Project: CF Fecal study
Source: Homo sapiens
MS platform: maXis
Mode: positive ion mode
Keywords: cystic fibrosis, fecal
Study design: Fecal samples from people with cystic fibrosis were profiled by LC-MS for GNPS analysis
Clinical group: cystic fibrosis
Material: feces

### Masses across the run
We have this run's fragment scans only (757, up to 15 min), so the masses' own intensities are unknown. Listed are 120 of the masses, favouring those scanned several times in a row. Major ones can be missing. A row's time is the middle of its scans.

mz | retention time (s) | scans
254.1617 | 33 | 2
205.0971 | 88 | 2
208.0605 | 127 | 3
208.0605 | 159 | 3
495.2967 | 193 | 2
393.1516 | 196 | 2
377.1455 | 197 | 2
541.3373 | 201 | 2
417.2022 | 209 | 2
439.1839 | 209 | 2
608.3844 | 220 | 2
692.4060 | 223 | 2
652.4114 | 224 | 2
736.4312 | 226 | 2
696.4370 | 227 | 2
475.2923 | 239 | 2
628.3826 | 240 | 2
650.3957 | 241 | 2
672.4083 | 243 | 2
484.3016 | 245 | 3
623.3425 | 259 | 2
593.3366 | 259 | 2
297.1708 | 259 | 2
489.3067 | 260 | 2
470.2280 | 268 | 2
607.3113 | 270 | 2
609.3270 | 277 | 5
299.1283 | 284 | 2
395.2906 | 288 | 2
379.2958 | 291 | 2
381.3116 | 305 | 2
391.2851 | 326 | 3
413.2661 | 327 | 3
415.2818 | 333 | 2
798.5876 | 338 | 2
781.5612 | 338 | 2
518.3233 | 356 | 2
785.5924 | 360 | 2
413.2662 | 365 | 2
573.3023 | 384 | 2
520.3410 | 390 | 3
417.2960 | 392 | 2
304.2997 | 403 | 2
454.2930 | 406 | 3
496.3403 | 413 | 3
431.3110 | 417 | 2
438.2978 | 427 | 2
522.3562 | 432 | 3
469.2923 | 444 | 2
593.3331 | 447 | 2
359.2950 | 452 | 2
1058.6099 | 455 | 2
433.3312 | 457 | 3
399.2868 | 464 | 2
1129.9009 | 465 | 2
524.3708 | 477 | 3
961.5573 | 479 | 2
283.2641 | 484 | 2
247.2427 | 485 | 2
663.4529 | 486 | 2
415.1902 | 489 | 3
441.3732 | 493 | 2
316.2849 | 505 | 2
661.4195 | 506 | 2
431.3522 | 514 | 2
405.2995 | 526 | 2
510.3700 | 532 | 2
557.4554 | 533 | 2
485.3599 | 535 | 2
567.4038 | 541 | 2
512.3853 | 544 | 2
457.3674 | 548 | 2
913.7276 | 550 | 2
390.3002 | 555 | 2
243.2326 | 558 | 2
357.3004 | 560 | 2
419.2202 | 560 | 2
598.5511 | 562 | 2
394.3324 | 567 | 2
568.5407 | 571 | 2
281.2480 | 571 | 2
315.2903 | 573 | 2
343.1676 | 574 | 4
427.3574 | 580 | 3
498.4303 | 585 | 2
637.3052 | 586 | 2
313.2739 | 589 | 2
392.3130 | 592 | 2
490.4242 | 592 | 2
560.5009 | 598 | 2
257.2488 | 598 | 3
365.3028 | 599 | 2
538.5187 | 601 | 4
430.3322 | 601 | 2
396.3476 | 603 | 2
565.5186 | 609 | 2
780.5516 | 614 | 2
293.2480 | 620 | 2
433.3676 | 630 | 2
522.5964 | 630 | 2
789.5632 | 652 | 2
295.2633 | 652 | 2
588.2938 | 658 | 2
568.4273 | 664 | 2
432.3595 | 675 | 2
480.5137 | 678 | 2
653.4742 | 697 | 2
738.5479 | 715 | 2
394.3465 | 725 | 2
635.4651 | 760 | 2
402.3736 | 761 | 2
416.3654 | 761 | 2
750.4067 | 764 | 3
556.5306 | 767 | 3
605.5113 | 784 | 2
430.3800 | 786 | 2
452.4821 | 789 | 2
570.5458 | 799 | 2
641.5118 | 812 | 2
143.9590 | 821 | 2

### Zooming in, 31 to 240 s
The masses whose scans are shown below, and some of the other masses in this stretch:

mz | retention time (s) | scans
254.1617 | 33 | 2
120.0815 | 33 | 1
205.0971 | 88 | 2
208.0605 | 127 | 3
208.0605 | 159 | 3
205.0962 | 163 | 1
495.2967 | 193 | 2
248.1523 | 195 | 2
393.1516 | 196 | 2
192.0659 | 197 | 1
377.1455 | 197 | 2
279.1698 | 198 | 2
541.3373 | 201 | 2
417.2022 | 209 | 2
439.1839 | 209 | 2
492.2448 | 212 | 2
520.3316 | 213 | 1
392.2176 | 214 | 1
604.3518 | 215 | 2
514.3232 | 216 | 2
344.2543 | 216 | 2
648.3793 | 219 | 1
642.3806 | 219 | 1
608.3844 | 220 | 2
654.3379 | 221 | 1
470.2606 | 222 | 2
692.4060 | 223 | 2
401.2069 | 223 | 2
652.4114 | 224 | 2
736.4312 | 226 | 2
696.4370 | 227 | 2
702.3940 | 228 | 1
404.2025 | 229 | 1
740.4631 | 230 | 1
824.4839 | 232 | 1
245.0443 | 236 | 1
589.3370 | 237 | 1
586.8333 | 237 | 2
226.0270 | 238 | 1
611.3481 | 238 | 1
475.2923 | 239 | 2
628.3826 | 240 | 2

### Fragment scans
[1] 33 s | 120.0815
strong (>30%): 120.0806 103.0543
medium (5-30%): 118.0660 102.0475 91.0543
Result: The ion is C8H10N+. Confidence 1.00.

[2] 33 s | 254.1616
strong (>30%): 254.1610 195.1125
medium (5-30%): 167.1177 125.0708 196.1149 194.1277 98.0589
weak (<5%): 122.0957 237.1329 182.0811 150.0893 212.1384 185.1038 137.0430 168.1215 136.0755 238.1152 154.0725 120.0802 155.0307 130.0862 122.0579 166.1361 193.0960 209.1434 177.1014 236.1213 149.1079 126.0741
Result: The ion is C11H20N5O2+. Confidence 1.00. Class: Carboxylic acids and derivatives.

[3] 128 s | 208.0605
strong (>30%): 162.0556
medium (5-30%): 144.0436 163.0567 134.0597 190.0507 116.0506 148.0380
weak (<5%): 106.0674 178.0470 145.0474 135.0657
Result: Peaks explained: 162.0556 C9H8NO2+, 144.0436 C9H6NO+. C10H10NO4+; most likely C10H9NO4 as [M+H]+. No structure assigned. Confidence 0.99.
Ranked candidates for C10H9NO4 [M+H]+:
- 2-(7-hydroxy-2-oxo-1,3-dihydroindol-3-yl)acetic acid, O=C(O)CC1C(=O)Nc2c(O)cccc21, p=14%
- 2-(6-hydroxy-2-oxo-1,3-dihydroindol-3-yl)acetic acid, O=C(O)CC1C(=O)Nc2cc(O)ccc21, p=5%
- 2-(5-hydroxy-2-oxo-1,3-dihydroindol-3-yl)acetic acid, O=C(O)CC1C(=O)Nc2ccc(O)cc21 (in silico), p=3%
- something else, p=78%

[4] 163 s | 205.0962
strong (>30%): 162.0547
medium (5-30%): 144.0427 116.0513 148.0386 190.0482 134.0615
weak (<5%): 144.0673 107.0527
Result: Tentative formulas, best first: C11H13N2O2+ 0.27.

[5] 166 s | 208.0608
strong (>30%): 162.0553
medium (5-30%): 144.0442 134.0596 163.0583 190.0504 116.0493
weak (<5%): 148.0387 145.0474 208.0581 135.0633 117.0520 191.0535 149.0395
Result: Fragment formulas: 190.0504 C10H8NO3+, 162.0553 C9H8NO2+, 144.0442 C9H6NO+, 134.0596 C8H8NO+. C10H10NO4+; most likely C10H9NO4 as [M+H]+. No structure assigned. Confidence 0.99.
Ranked candidates for C10H9NO4 [M+H]+:
- 2-(7-hydroxy-2-oxo-1,3-dihydroindol-3-yl)acetic acid, O=C(O)CC1C(=O)Nc2c(O)cccc21, p=14%
- 2-(6-hydroxy-2-oxo-1,3-dihydroindol-3-yl)acetic acid, O=C(O)CC1C(=O)Nc2cc(O)ccc21, p=5%
- 2-(5-hydroxy-2-oxo-1,3-dihydroindol-3-yl)acetic acid, O=C(O)CC1C(=O)Nc2ccc(O)cc21 (in silico), p=3%
- something else, p=78%

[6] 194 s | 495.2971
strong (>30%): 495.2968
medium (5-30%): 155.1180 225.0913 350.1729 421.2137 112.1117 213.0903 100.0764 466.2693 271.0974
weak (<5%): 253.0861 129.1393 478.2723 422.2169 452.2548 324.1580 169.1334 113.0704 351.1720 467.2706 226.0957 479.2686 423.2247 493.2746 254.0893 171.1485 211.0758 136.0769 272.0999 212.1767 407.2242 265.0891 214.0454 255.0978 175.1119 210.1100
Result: C28H39N4O4+; most likely C28H38N4O4 as [M+H]+. No structure assigned. Confidence 0.94.
Ranked candidates for C28H38N4O4 [M+H]+:
- O=C1CC2NCCCNCCCCN(CCCN1)C(=O)CCc1ccc(O)c(c1)Oc1ccc2cc1 (in silico), p=8%
- O=C1CC2NCCCNCCCCN(CCCN1)C(=O)C(Cc1ccc(O)cc1)c1cc2ccc1O (in silico), p=3%
- something else, p=89%

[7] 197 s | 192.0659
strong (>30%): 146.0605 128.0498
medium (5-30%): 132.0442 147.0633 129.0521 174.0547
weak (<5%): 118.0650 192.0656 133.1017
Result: Peaks explained: 146.0605 C9H8NO+, 132.0442 C8H6NO+, 128.0498 C9H6N+. Likely (2-oxo-2,3-dihydro-1H-indol-3-yl)acetic acid, O=C(O)CC1C(O)=Nc2ccccc21 (C10H9NO3, [M+H]+). Confidence 0.88. Class: Indoles and derivatives.
Ranked candidates for C10H9NO3 [M+H]+:
- (2-oxo-2,3-dihydro-1H-indol-3-yl)acetic acid, O=C(O)CC1C(O)=Nc2ccccc21, p=88%
- something else, p=12%

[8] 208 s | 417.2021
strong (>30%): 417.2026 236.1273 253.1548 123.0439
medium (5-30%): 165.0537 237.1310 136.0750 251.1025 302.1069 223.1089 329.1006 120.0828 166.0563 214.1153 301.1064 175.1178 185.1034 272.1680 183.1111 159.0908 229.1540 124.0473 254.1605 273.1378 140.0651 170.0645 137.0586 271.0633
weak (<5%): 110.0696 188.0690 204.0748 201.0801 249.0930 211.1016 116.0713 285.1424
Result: C22H29N2O6+; most likely C22H28N2O6 as [M+H]+. No structure assigned. Confidence 0.89.
Ranked candidates for C22H28N2O6 [M+H]+:
- O=C(CCc1ccc(O)c(O)c1)NCCCCNC(=O)CCc1ccc(O)c(O)c1 (in silico), p=21%
- O=C(CCc1ccc(O)cc1O)NCCCCNC(=O)CCc1ccc(O)cc1O, p=4%
- something else, p=75%

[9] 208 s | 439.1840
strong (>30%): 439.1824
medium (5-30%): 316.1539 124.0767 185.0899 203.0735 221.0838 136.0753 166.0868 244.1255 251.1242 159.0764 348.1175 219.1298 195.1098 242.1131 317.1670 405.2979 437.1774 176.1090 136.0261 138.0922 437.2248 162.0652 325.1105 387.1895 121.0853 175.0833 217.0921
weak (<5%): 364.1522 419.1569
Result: Appears at about the same time as scan 8, and the two masses fit one molecule, C22H28N2O6, as [M+H]+ there and [M+Na]+ here. So this ion is probably C22H28N2NaO6+.

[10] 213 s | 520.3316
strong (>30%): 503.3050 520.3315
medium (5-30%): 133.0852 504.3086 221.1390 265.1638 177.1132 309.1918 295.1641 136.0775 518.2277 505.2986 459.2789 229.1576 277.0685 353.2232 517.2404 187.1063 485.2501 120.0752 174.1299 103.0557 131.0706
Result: The ion is C22H50NO12+. This ion alone may not settle the call. Confidence 0.92.

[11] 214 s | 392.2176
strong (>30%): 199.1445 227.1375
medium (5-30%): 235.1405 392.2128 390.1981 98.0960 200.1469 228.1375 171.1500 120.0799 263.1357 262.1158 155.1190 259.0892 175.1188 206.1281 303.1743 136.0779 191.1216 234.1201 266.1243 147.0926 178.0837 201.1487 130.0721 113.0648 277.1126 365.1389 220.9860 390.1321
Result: Low-mass fragments fit 171.1500 C9H19N2O+, 155.1190 C8H15N2O+, 98.0960 C6H12N+.

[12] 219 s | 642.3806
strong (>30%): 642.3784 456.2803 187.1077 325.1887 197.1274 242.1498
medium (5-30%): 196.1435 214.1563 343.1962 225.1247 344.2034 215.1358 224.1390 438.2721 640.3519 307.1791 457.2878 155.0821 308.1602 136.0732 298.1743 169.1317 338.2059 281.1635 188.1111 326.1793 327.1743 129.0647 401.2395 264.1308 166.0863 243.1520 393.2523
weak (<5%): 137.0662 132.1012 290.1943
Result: Peaks explained: 242.1498 C11H20N3O3+, 225.1247 C11H17N2O3+, 224.1390 C11H18N3O2+, 197.1274 C10H17N2O2+, 196.1435 C10H18N3O+, 187.1077 C8H15N2O3+. C29H52N7O9+; most likely C29H51N7O9 as [M+H]+. No structure assigned. Confidence 0.91.

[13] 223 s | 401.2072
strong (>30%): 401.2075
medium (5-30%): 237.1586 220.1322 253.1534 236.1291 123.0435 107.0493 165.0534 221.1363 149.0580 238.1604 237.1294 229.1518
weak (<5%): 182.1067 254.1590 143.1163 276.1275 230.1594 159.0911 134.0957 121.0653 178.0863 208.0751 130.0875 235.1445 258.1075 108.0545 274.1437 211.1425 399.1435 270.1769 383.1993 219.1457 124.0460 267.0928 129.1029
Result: C22H29N2O5+; most likely C22H28N2O5 as [M+H]+. No structure assigned. Confidence 0.95.
Ranked candidates for C22H28N2O5 [M+H]+:
- O=C(CCc1ccc(O)cc1)NCCCCNC(=O)CCc1ccc(O)c(O)c1 (in silico), p=22%
- something else, p=78%

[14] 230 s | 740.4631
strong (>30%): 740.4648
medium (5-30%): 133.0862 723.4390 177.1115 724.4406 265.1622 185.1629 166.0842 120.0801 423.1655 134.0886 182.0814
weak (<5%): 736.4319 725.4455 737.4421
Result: Assigned product ions: 723.4390 C32H67O17+, 182.0814 C9H12NO3+, 177.1115 C8H17O4+, 133.0862 C6H13O3+. The ion is C32H70NO17+. Confidence 0.99.

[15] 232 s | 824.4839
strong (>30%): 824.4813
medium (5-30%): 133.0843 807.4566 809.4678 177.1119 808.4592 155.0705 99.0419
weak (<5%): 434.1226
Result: Ion formula probably C36H74NO19+.

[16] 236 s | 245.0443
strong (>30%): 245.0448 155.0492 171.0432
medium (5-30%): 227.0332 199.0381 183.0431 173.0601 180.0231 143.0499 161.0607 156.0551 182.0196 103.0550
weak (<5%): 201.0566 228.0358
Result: [M+H]+ of C13H8O5; probably Urolithin C, O=c1oc2cc(O)ccc2c2cc(O)c(O)cc12 or a near isomer. Confidence 0.78.
Ranked candidates for C13H8O5 [M+H]+:
- Urolithin C, O=c1oc2cc(O)ccc2c2cc(O)c(O)cc12, p=37%
- 4,9,10-trihydroxybenzo[c]chromen-6-one, O=c1oc2c(O)cccc2c2c(O)c(O)ccc12, p=5%
- something else, p=58%

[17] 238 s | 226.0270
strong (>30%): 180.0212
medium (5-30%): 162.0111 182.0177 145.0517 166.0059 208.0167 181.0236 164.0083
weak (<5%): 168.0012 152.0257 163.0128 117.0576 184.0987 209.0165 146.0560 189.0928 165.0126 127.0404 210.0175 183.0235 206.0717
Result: Fragment formulas: 180.0212 C9H7ClNO+, 162.0111 C9H5ClN+. C10H9ClNO3+; most likely C10H8ClNO3 as [M+H]+. No structure assigned. Confidence 0.99. Class: Indoles and derivatives.

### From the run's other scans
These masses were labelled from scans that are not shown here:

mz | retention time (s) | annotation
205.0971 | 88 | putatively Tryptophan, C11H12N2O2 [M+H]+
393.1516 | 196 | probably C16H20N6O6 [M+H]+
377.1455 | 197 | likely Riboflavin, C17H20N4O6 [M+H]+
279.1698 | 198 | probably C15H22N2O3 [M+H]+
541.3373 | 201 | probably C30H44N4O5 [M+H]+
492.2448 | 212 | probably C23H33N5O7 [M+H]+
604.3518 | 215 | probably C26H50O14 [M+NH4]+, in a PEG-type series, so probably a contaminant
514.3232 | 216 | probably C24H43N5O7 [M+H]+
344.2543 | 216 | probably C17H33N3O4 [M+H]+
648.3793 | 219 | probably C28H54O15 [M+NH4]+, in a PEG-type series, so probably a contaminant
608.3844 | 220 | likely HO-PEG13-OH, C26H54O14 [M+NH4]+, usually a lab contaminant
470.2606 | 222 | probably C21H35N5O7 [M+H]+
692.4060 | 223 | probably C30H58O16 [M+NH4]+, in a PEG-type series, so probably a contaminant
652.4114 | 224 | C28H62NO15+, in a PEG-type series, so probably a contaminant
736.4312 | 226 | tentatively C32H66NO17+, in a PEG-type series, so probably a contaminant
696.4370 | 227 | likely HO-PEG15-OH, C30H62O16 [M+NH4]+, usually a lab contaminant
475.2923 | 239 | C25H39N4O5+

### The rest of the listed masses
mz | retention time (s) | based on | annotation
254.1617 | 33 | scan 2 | C11H20N5O2+
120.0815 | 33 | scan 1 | C8H10N+
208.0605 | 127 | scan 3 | probably C10H9NO4 [M+H]+
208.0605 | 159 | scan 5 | probably C10H9NO4 [M+H]+
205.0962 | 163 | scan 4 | not assigned
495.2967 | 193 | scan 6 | probably C28H38N4O4 [M+H]+
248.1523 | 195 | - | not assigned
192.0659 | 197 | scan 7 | likely (2-oxo-2,3-dihydro-1H-indol-3-yl)acetic acid, C10H9NO3 [M+H]+
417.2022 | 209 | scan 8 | probably C22H28N2O6 [M+H]+
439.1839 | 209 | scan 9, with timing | probably [M+Na]+ of the molecule that gives 417.2022 (C22H28N2O6)
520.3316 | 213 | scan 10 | probably C22H50NO12+, in a PEG-type series, so probably a contaminant
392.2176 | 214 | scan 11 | not assigned
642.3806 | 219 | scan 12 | probably C29H51N7O9 [M+H]+
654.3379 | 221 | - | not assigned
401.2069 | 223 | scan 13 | probably C22H28N2O5 [M+H]+
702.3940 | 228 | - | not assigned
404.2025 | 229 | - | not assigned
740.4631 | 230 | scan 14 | C32H70NO17+, in a PEG-type series, so probably a contaminant
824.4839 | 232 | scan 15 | tentatively C36H74NO19+, in a PEG-type series, so probably a contaminant
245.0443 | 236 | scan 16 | likely Urolithin C or an isomer, C13H8O5 [M+H]+
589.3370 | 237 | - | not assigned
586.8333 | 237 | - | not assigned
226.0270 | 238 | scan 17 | probably C10H8ClNO3 [M+H]+
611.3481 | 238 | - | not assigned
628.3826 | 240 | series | likely an ethoxylated polymer, one of a series with steps of C2H4O

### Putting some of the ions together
- At 209 s, 2 masses probably come from one molecule, C22H28N2O6: 417.2022 [M+H]+ and 439.1839 [M+Na]+.